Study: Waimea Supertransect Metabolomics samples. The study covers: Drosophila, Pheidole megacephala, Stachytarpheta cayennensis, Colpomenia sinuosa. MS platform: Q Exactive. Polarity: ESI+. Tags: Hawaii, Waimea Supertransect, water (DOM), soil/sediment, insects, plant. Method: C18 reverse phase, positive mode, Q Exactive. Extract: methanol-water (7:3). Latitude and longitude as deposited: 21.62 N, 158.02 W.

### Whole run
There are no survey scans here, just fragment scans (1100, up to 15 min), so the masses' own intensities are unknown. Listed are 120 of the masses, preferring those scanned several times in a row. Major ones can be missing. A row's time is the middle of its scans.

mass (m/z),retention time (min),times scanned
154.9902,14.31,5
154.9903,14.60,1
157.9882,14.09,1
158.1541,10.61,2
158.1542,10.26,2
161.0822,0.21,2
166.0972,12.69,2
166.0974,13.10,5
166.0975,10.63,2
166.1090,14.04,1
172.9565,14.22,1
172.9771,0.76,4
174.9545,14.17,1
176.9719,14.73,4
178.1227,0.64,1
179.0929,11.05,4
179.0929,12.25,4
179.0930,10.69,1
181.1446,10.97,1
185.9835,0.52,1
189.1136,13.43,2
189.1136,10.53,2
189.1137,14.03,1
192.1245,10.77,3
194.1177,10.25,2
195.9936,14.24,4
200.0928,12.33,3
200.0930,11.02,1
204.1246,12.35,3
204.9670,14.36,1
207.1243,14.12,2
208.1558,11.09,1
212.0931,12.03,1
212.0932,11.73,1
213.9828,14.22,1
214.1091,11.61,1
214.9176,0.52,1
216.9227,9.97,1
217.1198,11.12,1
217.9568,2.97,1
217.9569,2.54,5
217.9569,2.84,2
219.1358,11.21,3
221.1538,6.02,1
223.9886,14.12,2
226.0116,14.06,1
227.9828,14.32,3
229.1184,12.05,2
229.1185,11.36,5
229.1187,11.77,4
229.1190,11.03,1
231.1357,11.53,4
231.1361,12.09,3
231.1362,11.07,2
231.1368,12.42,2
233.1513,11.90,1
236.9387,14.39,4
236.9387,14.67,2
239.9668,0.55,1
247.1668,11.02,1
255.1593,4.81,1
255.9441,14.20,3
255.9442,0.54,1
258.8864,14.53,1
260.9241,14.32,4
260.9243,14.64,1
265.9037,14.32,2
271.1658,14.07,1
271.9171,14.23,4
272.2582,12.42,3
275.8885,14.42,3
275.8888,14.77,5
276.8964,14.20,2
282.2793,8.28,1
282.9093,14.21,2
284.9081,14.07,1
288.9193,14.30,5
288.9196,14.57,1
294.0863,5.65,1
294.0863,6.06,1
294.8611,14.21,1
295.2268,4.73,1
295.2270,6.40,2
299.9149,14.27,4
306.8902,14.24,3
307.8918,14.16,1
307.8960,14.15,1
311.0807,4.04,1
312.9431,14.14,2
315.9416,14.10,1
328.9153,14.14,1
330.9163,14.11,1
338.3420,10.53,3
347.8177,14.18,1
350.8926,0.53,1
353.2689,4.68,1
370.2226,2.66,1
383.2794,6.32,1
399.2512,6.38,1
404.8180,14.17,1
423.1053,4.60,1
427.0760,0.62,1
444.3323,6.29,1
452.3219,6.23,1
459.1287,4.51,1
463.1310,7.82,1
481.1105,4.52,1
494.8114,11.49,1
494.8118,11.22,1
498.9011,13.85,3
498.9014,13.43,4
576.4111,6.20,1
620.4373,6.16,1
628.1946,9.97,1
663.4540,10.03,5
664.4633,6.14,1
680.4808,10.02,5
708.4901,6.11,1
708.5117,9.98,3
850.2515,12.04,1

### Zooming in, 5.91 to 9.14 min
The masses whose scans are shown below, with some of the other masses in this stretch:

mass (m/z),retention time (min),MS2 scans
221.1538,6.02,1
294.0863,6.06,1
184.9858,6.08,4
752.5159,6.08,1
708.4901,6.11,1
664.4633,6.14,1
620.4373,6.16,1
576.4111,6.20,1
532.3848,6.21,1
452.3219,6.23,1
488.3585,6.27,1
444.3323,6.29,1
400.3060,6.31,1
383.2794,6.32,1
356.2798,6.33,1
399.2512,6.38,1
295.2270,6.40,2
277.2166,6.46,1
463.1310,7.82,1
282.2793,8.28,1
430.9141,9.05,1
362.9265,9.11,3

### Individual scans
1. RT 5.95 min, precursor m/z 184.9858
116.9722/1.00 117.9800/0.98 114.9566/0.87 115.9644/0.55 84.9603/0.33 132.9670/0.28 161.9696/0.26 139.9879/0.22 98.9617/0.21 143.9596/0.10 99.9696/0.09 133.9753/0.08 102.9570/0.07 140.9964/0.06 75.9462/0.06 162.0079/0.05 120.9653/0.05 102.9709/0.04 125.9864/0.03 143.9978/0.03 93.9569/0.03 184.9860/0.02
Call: Reads as inorganic or metal-containing ion. Confidence 0.80.

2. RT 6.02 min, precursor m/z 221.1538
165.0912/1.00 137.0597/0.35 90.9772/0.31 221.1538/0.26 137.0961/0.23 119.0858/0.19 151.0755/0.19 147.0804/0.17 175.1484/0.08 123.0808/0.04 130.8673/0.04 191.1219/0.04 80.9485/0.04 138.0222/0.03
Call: Tentatively 2,6-Di-tert-butyl-1,4-benzoquinone, CC(C)(C)C1=CC(=O)C=C(C(C)(C)C)C1=O (C14H20O2, [M+H]+). Confidence 0.63.
Fragment ions:
  119.0858 C9H11+
  123.0808 C8H11O+
  137.0597 C8H9O2+
  137.0961 C9H13O+
  147.0804 C10H11O+
  151.0755 C9H11O2+
  165.0912 C10H13O2+
  175.1484 C13H19+
  221.1538 C14H21O2+ precursor
Possible structures for C14H20O2 [M+H]+ (probability):
  2,6-Di-tert-butyl-1,4-benzoquinone, CC(C)(C)C1=CC(=O)C=C(C(C)(C)C)C1=O (0.63)
  CC(C)(C)C1=CC(=O)C(C(C)(C)C)=CC1=O (0.07)
  2,2,5,7,8-Pentamethyl-6-chromanol, Cc1c(C)c2c(c(C)c1O)CCC(C)(C)O2 (0.06)
  2,6-di(butan-2-yl)cyclohexa-2,5-diene-1,4-dione, CCC(C)C1=CC(=O)C=C(C(C)CC)C1=O (0.04)
  not listed (0.20)

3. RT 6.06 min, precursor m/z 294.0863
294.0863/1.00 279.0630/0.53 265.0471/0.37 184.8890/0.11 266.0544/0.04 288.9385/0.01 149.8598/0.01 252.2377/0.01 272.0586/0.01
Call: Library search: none. Candidate ion formulas, none certain: C15H21BrN+, score 0.12.

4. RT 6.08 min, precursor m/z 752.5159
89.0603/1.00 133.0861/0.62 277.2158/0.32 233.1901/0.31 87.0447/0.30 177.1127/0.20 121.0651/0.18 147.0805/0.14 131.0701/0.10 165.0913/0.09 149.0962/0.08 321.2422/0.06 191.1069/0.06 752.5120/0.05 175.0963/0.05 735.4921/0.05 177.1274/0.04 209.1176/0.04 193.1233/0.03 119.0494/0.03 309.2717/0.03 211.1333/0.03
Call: Tentatively CC(C)(C)CC(C)(C)c1ccc(OCCOCCOCCOCCOCCOCCOCCOCCOCCOCCOCCOCCO)cc1 (C38H70O13, [M+NH4]+). Confidence 0.59.
Fragment ions:
  87.0447 C4H7O2+
  89.0603 C4H9O2+
  121.0651 C8H9O+
  131.0701 C6H11O3+
  133.0861 C6H13O3+
  147.0805 C10H11O+
  149.0962 C10H13O+
  165.0913 C10H13O2+
  175.0963 C8H15O4+
  177.1127 C8H17O4+
  177.1274 C12H17O+
  191.1069 C12H15O2+
  233.1901 C16H25O+
  321.2422 C20H33O3+
  735.4921 C38H71O13+
  752.5120 C38H74NO13+ precursor
Possible structures for C38H70O13 [M+NH4]+ (probability):
  CC(C)(C)CC(C)(C)c1ccc(OCCOCCOCCOCCOCCOCCOCCOCCOCCOCCOCCOCCO)cc1 (0.59)
  CCCCCCCCc1ccc(OCCOCCOCCOCCOCCOCCOCCOCCOCCOCCOCCOCCO)cc1 (0.08)
  not listed (0.33)

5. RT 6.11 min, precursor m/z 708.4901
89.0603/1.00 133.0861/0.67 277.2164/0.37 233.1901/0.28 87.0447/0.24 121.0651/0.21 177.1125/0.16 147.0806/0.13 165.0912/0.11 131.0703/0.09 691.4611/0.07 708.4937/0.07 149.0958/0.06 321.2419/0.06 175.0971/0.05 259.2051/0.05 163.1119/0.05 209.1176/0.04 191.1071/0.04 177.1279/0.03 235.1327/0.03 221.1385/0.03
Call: Tentatively Octoxynol-11, CC(C)(C)CC(C)(C)c1ccc(OCCOCCOCCOCCOCCOCCOCCOCCOCCOCCOCCO)cc1 (C36H66O12, [M+NH4]+). Confidence 0.58.
Fragment ions:
  87.0447 C4H7O2+
  89.0603 C4H9O2+
  121.0651 C8H9O+
  131.0703 C6H11O3+
  133.0861 C6H13O3+
  147.0806 C10H11O+
  149.0958 C10H13O+
  163.1119 C11H15O+
  165.0912 C10H13O2+
  175.0971 C8H15O4+
  177.1125 C8H17O4+
  209.1176 C12H17O3+
  233.1901 C16H25O+
  277.2164 C18H29O2+
  708.4937 C36H70NO12+ precursor
Possible structures for C36H66O12 [M+NH4]+ (probability):
  Octoxynol-11, CC(C)(C)CC(C)(C)c1ccc(OCCOCCOCCOCCOCCOCCOCCOCCOCCOCCOCCO)cc1 (0.58)
  CCCCCCCCc1ccc(OCCOCCOCCOCCOCCOCCOCCOCCOCCOCCOCCO)cc1 (0.08)
  not listed (0.34)

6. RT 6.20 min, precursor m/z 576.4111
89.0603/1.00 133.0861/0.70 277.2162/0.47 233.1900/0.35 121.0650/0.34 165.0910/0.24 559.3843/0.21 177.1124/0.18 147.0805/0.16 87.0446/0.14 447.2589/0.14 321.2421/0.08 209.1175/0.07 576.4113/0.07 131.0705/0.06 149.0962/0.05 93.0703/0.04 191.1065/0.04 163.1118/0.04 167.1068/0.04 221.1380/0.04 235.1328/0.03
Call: Tentatively Anapoe-X-114, CC(C)(C)CC(C)(C)c1ccc(OCCOCCOCCOCCOCCOCCOCCOCCO)cc1 (C30H54O9, [M+NH4]+). Confidence 0.53.
Fragment ions:
  87.0446 C4H7O2+
  89.0603 C4H9O2+
  93.0703 C7H9+
  121.0650 C8H9O+
  131.0705 C6H11O3+
  133.0861 C6H13O3+
  147.0805 C10H11O+
  149.0962 C10H13O+
  165.0910 C10H13O2+
  177.1124 C8H17O4+
  209.1175 C12H17O3+
  233.1900 C16H25O+
  277.2162 C18H29O2+
  447.2589 C22H39O9+
  559.3843 C30H55O9+
  576.4113 C30H58NO9+ precursor
Possible structures for C30H54O9 [M+NH4]+ (probability):
  Anapoe-X-114, CC(C)(C)CC(C)(C)c1ccc(OCCOCCOCCOCCOCCOCCOCCOCCO)cc1 (0.53)
  CCCCCCCCc1ccc(OCCOCCOCCOCCOCCOCCOCCOCCO)cc1 (0.11)
  not listed (0.36)

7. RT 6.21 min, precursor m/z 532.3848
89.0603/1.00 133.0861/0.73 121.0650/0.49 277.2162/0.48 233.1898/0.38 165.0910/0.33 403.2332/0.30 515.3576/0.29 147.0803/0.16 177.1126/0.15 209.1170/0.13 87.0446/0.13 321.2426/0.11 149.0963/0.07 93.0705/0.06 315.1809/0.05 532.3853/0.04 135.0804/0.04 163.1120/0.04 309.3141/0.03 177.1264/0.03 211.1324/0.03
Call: Likely CC(C)(C)CC(C)(C)c1ccc(OCCOCCOCCOCCOCCOCCOCCO)cc1 (C28H50O8, [M+NH4]+). Confidence 0.74. Class: Benzene and substituted derivatives.
Fragment ions:
  87.0446 C4H7O2+
  93.0705 C7H9+
  121.0650 C8H9O+
  135.0804 C9H11O+
  147.0803 C10H11O+
  149.0963 C10H13O+
  165.0910 C10H13O2+
  233.1898 C16H25O+ (*CCOc1ccc(C(C)(C)CC(C)(C)C)cc1)
  277.2162 C18H29O2+ (*CCOCCOc1ccc(C(C)(C)CC(C)(C)C)cc1)
  315.1809 C16H27O6+
  403.2332 C20H35O8+ (*c1ccc(OCCOCCOCCOCCOCCOCCOCCO)cc1)
  515.3576 C28H51O8+
  532.3853 C28H54NO8+ precursor
Possible structures for C28H50O8 [M+NH4]+ (probability):
  CC(C)(C)CC(C)(C)c1ccc(OCCOCCOCCOCCOCCOCCOCCO)cc1 (0.74)
  not listed (0.26)

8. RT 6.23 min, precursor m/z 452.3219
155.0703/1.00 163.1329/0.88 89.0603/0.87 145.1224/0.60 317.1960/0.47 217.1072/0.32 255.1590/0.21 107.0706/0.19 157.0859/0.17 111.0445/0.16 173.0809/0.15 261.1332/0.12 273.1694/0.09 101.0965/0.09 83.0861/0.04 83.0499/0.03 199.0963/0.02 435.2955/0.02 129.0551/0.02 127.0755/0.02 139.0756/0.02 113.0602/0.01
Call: Tentatively Bis[2-(2-butoxyethoxy)ethyl] hexandioate, CCCCOCCOCCOC(=O)CCCCC(=O)OCCOCCOCCCC (C22H42O8, [M+NH4]+). Confidence 0.70.
Fragment ions:
  83.0861 C6H11+
  89.0603 C4H9O2+
  101.0965 C6H13O+
  107.0706 C4H11O3+
  111.0445 C6H7O2+
  145.1224 C8H17O2+
  155.0703 C8H11O3+
  157.0859 C8H13O3+
  163.1329 C8H19O3+
  173.0809 C8H13O4+
  217.1072 C10H17O5+
Possible structures for C22H42O8 [M+NH4]+ (probability):
  Bis[2-(2-butoxyethoxy)ethyl] hexandioate, CCCCOCCOCCOC(=O)CCCCC(=O)OCCOCCOCCCC (0.70)
  not listed (0.30)

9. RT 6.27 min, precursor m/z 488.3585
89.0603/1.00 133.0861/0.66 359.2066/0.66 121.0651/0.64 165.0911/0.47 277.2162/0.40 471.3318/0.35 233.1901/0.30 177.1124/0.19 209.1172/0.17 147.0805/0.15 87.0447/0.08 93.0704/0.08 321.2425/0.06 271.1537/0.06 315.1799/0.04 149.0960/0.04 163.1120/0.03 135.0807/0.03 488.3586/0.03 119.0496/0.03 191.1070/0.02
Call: Likely CC(C)(C)CC(C)(C)c1ccc(OCCOCCOCCOCCOCCOCCO)cc1 (C26H46O7, [M+NH4]+). Confidence 0.78. Class: Benzene and substituted derivatives.
Fragment ions:
  87.0447 C4H7O2+
  93.0704 C7H9+
  121.0651 C8H9O+
  147.0805 C10H11O+
  165.0911 C10H13O2+
  209.1172 C12H17O3+
  233.1901 C16H25O+ (*CCOc1ccc(C(C)(C)CC(C)(C)C)cc1)
  271.1537 C14H23O5+
  315.1799 C16H27O6+
  359.2066 C18H31O7+ (*c1ccc(OCCOCCOCCOCCOCCOCCO)cc1)
  471.3318 C26H47O7+
  488.3586 C26H50NO7+ precursor
Possible structures for C26H46O7 [M+NH4]+ (probability):
  CC(C)(C)CC(C)(C)c1ccc(OCCOCCOCCOCCOCCOCCO)cc1 (0.78)
  not listed (0.22)

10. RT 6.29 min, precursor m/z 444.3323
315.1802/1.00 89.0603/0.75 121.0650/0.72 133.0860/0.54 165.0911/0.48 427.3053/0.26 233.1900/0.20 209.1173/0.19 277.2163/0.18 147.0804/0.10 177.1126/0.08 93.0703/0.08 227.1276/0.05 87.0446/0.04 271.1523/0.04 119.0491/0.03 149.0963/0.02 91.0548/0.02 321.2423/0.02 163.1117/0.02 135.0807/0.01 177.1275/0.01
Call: Likely CC(C)(C)CC(C)(C)c1ccc(OCCOCCOCCOCCOCCO)cc1 (C24H42O6, [M+NH4]+). Confidence 0.77.
Fragment ions:
  87.0446 C4H7O2+
  93.0703 C7H9+
  121.0650 C8H9O+
  147.0804 C10H11O+
  165.0911 C10H13O2+
  209.1173 C12H17O3+
  227.1276 C12H19O4+
  233.1900 C16H25O+ (*CCOc1ccc(C(C)(C)CC(C)(C)C)cc1)
  315.1802 C16H27O6+ (*c1ccc(OCCOCCOCCOCCOCCO)cc1)
  427.3053 C24H43O6+
Possible structures for C24H42O6 [M+NH4]+ (probability):
  CC(C)(C)CC(C)(C)c1ccc(OCCOCCOCCOCCOCCO)cc1 (0.77)
  not listed (0.23)

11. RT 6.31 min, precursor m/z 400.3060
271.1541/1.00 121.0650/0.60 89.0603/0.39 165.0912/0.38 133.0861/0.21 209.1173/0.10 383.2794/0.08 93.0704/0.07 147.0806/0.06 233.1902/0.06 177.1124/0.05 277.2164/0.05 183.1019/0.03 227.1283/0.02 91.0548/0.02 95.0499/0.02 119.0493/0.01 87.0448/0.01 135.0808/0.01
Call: Likely Triton X-45(n=4), CC(C)(C)CC(C)(C)c1ccc(OCCOCCOCCOCCO)cc1 (C22H38O5, [M+NH4]+). Confidence 0.79. Class: Benzene and substituted derivatives.
Fragment ions:
  93.0704 C7H9+
  121.0650 C8H9O+
  147.0806 C10H11O+
  165.0912 C10H13O2+
  209.1173 C12H17O3+
  271.1541 C14H23O5+ (*c1ccc(OCCOCCOCCOCCO)cc1)
  383.2794 C22H39O5+
Possible structures for C22H38O5 [M+NH4]+ (probability):
  Triton X-45(n=4), CC(C)(C)CC(C)(C)c1ccc(OCCOCCOCCOCCO)cc1 (0.79)
  not listed (0.21)

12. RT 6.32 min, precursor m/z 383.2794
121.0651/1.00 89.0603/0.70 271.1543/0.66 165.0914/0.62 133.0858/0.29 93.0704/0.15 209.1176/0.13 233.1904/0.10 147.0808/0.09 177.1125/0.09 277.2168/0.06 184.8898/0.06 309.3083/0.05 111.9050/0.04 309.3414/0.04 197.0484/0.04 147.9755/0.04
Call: Appears at about the same time as scan 11, and together they fit one molecule, C22H38O5, as [M+NH4]+ there and [M+H]+ here. Likely Triton X-45(n=4), CC(C)(C)CC(C)(C)c1ccc(OCCOCCOCCOCCO)cc1 (C22H38O5, [M+H]+). Confidence 0.75.
Fragment ions:
  93.0704 C7H9+
  121.0651 C8H9O+
  147.0808 C10H11O+
  165.0914 C10H13O2+
  209.1176 C12H17O3+
  233.1904 C16H25O+ (*CCOc1ccc(C(C)(C)CC(C)(C)C)cc1)
  271.1543 C14H23O5+ (*c1ccc(OCCOCCOCCOCCO)cc1)
  277.2168 C18H29O2+ (*CCOCCOc1ccc(C(C)(C)CC(C)(C)C)cc1)
Possible structures for C22H38O5 [M+H]+ (probability):
  Triton X-45(n=4), CC(C)(C)CC(C)(C)c1ccc(OCCOCCOCCOCCO)cc1 (0.75)
  not listed (0.25)

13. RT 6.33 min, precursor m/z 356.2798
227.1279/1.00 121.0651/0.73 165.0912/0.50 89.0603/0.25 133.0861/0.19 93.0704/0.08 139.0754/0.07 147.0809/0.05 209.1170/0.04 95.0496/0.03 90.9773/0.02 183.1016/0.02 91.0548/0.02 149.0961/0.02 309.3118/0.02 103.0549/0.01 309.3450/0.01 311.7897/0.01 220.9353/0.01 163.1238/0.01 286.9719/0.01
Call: Tentatively CC(C)(C)CC(C)(C)c1ccc(OCCOCCOCCO)cc1 (C20H34O4, [M+NH4]+). Confidence 0.64. Class: Benzene and substituted derivatives.
Fragment ions:
  93.0704 C7H9+
  121.0651 C8H9O+
  139.0754 C8H11O2+
  147.0809 C10H11O+
  165.0912 C10H13O2+
  227.1279 C12H19O4+
Possible structures for C20H34O4 [M+NH4]+ (probability):
  CC(C)(C)CC(C)(C)c1ccc(OCCOCCOCCO)cc1 (0.64)
  CCCCCC(C)(C)c1ccc(OCCOCCOCCO)cc1 (0.06)
  not listed (0.30)

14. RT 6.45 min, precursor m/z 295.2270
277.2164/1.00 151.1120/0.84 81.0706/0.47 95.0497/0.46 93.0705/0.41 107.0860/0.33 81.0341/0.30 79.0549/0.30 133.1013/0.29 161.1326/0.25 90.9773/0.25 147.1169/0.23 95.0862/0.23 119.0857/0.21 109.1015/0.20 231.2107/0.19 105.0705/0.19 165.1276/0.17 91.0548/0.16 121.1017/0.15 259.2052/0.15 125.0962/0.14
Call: A weak lead: FA 18:3;O, C18H30O3, [M+H]+. Confidence 0.55.
Fragment ions:
  79.0549 C6H7+
  81.0341 C5H5O+
  81.0706 C6H9+
  91.0548 C7H7+
  93.0705 C7H9+
  95.0497 C6H7O+
  95.0862 C7H11+
  105.0705 C8H9+
  107.0860 C8H11+
  109.1015 C8H13+
  119.0857 C9H11+
  121.1017 C9H13+
  125.0962 C8H13O+
  133.1013 C10H13+
  147.1169 C11H15+
  151.1120 C10H15O+
  161.1326 C12H17+
  165.1276 C11H17O+
  231.2107 C17H27+
  277.2164 C18H29O2+

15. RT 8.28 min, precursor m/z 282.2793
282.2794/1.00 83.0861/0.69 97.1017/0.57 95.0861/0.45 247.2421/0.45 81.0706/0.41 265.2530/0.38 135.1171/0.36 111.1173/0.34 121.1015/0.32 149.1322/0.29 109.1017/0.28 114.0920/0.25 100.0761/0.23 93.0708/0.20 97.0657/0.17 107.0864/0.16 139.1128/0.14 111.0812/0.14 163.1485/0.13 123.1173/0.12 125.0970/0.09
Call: A weak lead: FA 18:1 amide, C18H35NO, [M+H]+. Confidence 0.52.
Fragment ions:
  81.0706 C6H9+
  83.0861 C6H11+
  93.0708 C7H9+
  95.0861 C7H11+
  97.0657 C6H9O+
  97.1017 C7H13+
  100.0761 C5H10NO+
  107.0864 C8H11+
  109.1017 C8H13+
  111.0812 C7H11O+
  111.1173 C8H15+
  114.0920 C6H12NO+
  121.1015 C9H13+
  123.1173 C9H15+
  125.0970 C8H13O+
  135.1171 C10H15+
  139.1128 C9H15O+
  149.1322 C11H17+
  247.2421 C18H31+
  265.2530 C18H33O+
  282.2794 C18H36NO+ precursor

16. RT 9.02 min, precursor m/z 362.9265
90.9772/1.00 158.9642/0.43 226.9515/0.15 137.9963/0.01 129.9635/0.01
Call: Reads as salt cluster ion. Confidence 0.94.

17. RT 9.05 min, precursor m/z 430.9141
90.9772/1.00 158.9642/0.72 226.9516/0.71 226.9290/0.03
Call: Reads as salt cluster ion. Confidence 0.84.

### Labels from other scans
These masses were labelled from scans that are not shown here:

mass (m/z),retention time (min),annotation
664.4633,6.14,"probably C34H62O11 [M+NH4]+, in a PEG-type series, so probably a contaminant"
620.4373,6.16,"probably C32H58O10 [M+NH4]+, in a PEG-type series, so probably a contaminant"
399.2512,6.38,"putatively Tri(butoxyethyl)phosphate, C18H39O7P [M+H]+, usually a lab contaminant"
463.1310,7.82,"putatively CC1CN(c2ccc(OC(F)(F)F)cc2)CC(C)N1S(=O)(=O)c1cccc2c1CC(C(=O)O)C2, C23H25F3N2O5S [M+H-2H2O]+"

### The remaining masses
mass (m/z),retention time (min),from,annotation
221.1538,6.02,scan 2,"tentatively 2,6-Di-tert-butyl-1,4-benzoquinone, C14H20O2 [M+H]+, usually a lab contaminant"
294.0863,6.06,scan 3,no label
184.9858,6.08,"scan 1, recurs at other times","probably an inorganic or metal-containing ion (perhaps background, or a peak's tail)"
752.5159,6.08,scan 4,"tentatively CC(C)(C)CC(C)(C)c1ccc(OCCOCCOCCOCCOCCOCCOCCOCCOCCOCCOCCOCCO)cc1, C38H70O13 [M+NH4]+, usually a lab contaminant"
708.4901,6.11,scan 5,"tentatively Octoxynol-11, C36H66O12 [M+NH4]+, usually a lab contaminant"
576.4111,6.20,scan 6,"tentatively Anapoe-X-114, C30H54O9 [M+NH4]+, usually a lab contaminant"
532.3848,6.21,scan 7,"likely CC(C)(C)CC(C)(C)c1ccc(OCCOCCOCCOCCOCCOCCOCCO)cc1, C28H50O8 [M+NH4]+, usually a lab contaminant"
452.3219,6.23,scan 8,"tentatively Bis[2-(2-butoxyethoxy)ethyl] hexandioate, C22H42O8 [M+NH4]+, usually a lab contaminant"
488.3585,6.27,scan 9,"likely CC(C)(C)CC(C)(C)c1ccc(OCCOCCOCCOCCOCCOCCO)cc1, C26H46O7 [M+NH4]+, usually a lab contaminant"
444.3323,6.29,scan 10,"likely CC(C)(C)CC(C)(C)c1ccc(OCCOCCOCCOCCOCCO)cc1, C24H42O6 [M+NH4]+, usually a lab contaminant"
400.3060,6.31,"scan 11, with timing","probably [M+NH4]+ of the molecule that gives 383.2794 (likely Triton X-45(n=4)), usually a lab contaminant"
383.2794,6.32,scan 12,"likely Triton X-45(n=4), C22H38O5 [M+H]+, usually a lab contaminant"
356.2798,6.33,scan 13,"tentatively CC(C)(C)CC(C)(C)c1ccc(OCCOCCOCCO)cc1, C20H34O4 [M+NH4]+, usually a lab contaminant"
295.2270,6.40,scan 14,"tentatively FA 18:3;O, C18H30O3 [M+H]+"
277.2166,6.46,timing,probably [M+H-H2O]+ of the molecule that gives 295.2270 (tentatively FA 18:3;O)
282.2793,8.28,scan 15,"tentatively FA 18:1 amide, C18H35NO [M+H]+, usually a lab contaminant"
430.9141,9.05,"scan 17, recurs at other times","probably a salt cluster ion (perhaps background, or a peak's tail)"
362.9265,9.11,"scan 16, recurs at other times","probably a salt cluster ion (perhaps background, or a peak's tail)"

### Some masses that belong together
- At 6.32 min, 2 masses probably come from one molecule, likely Triton X-45(n=4) (C22H38O5), usually a lab contaminant: 383.2794 [M+H]+ and 400.3060 [M+NH4]+.
- At 6.40 min, 2 masses probably come from one molecule, tentatively FA 18:3;O (C18H30O3): 295.2270 [M+H]+ and 277.2166 [M+H-H2O]+.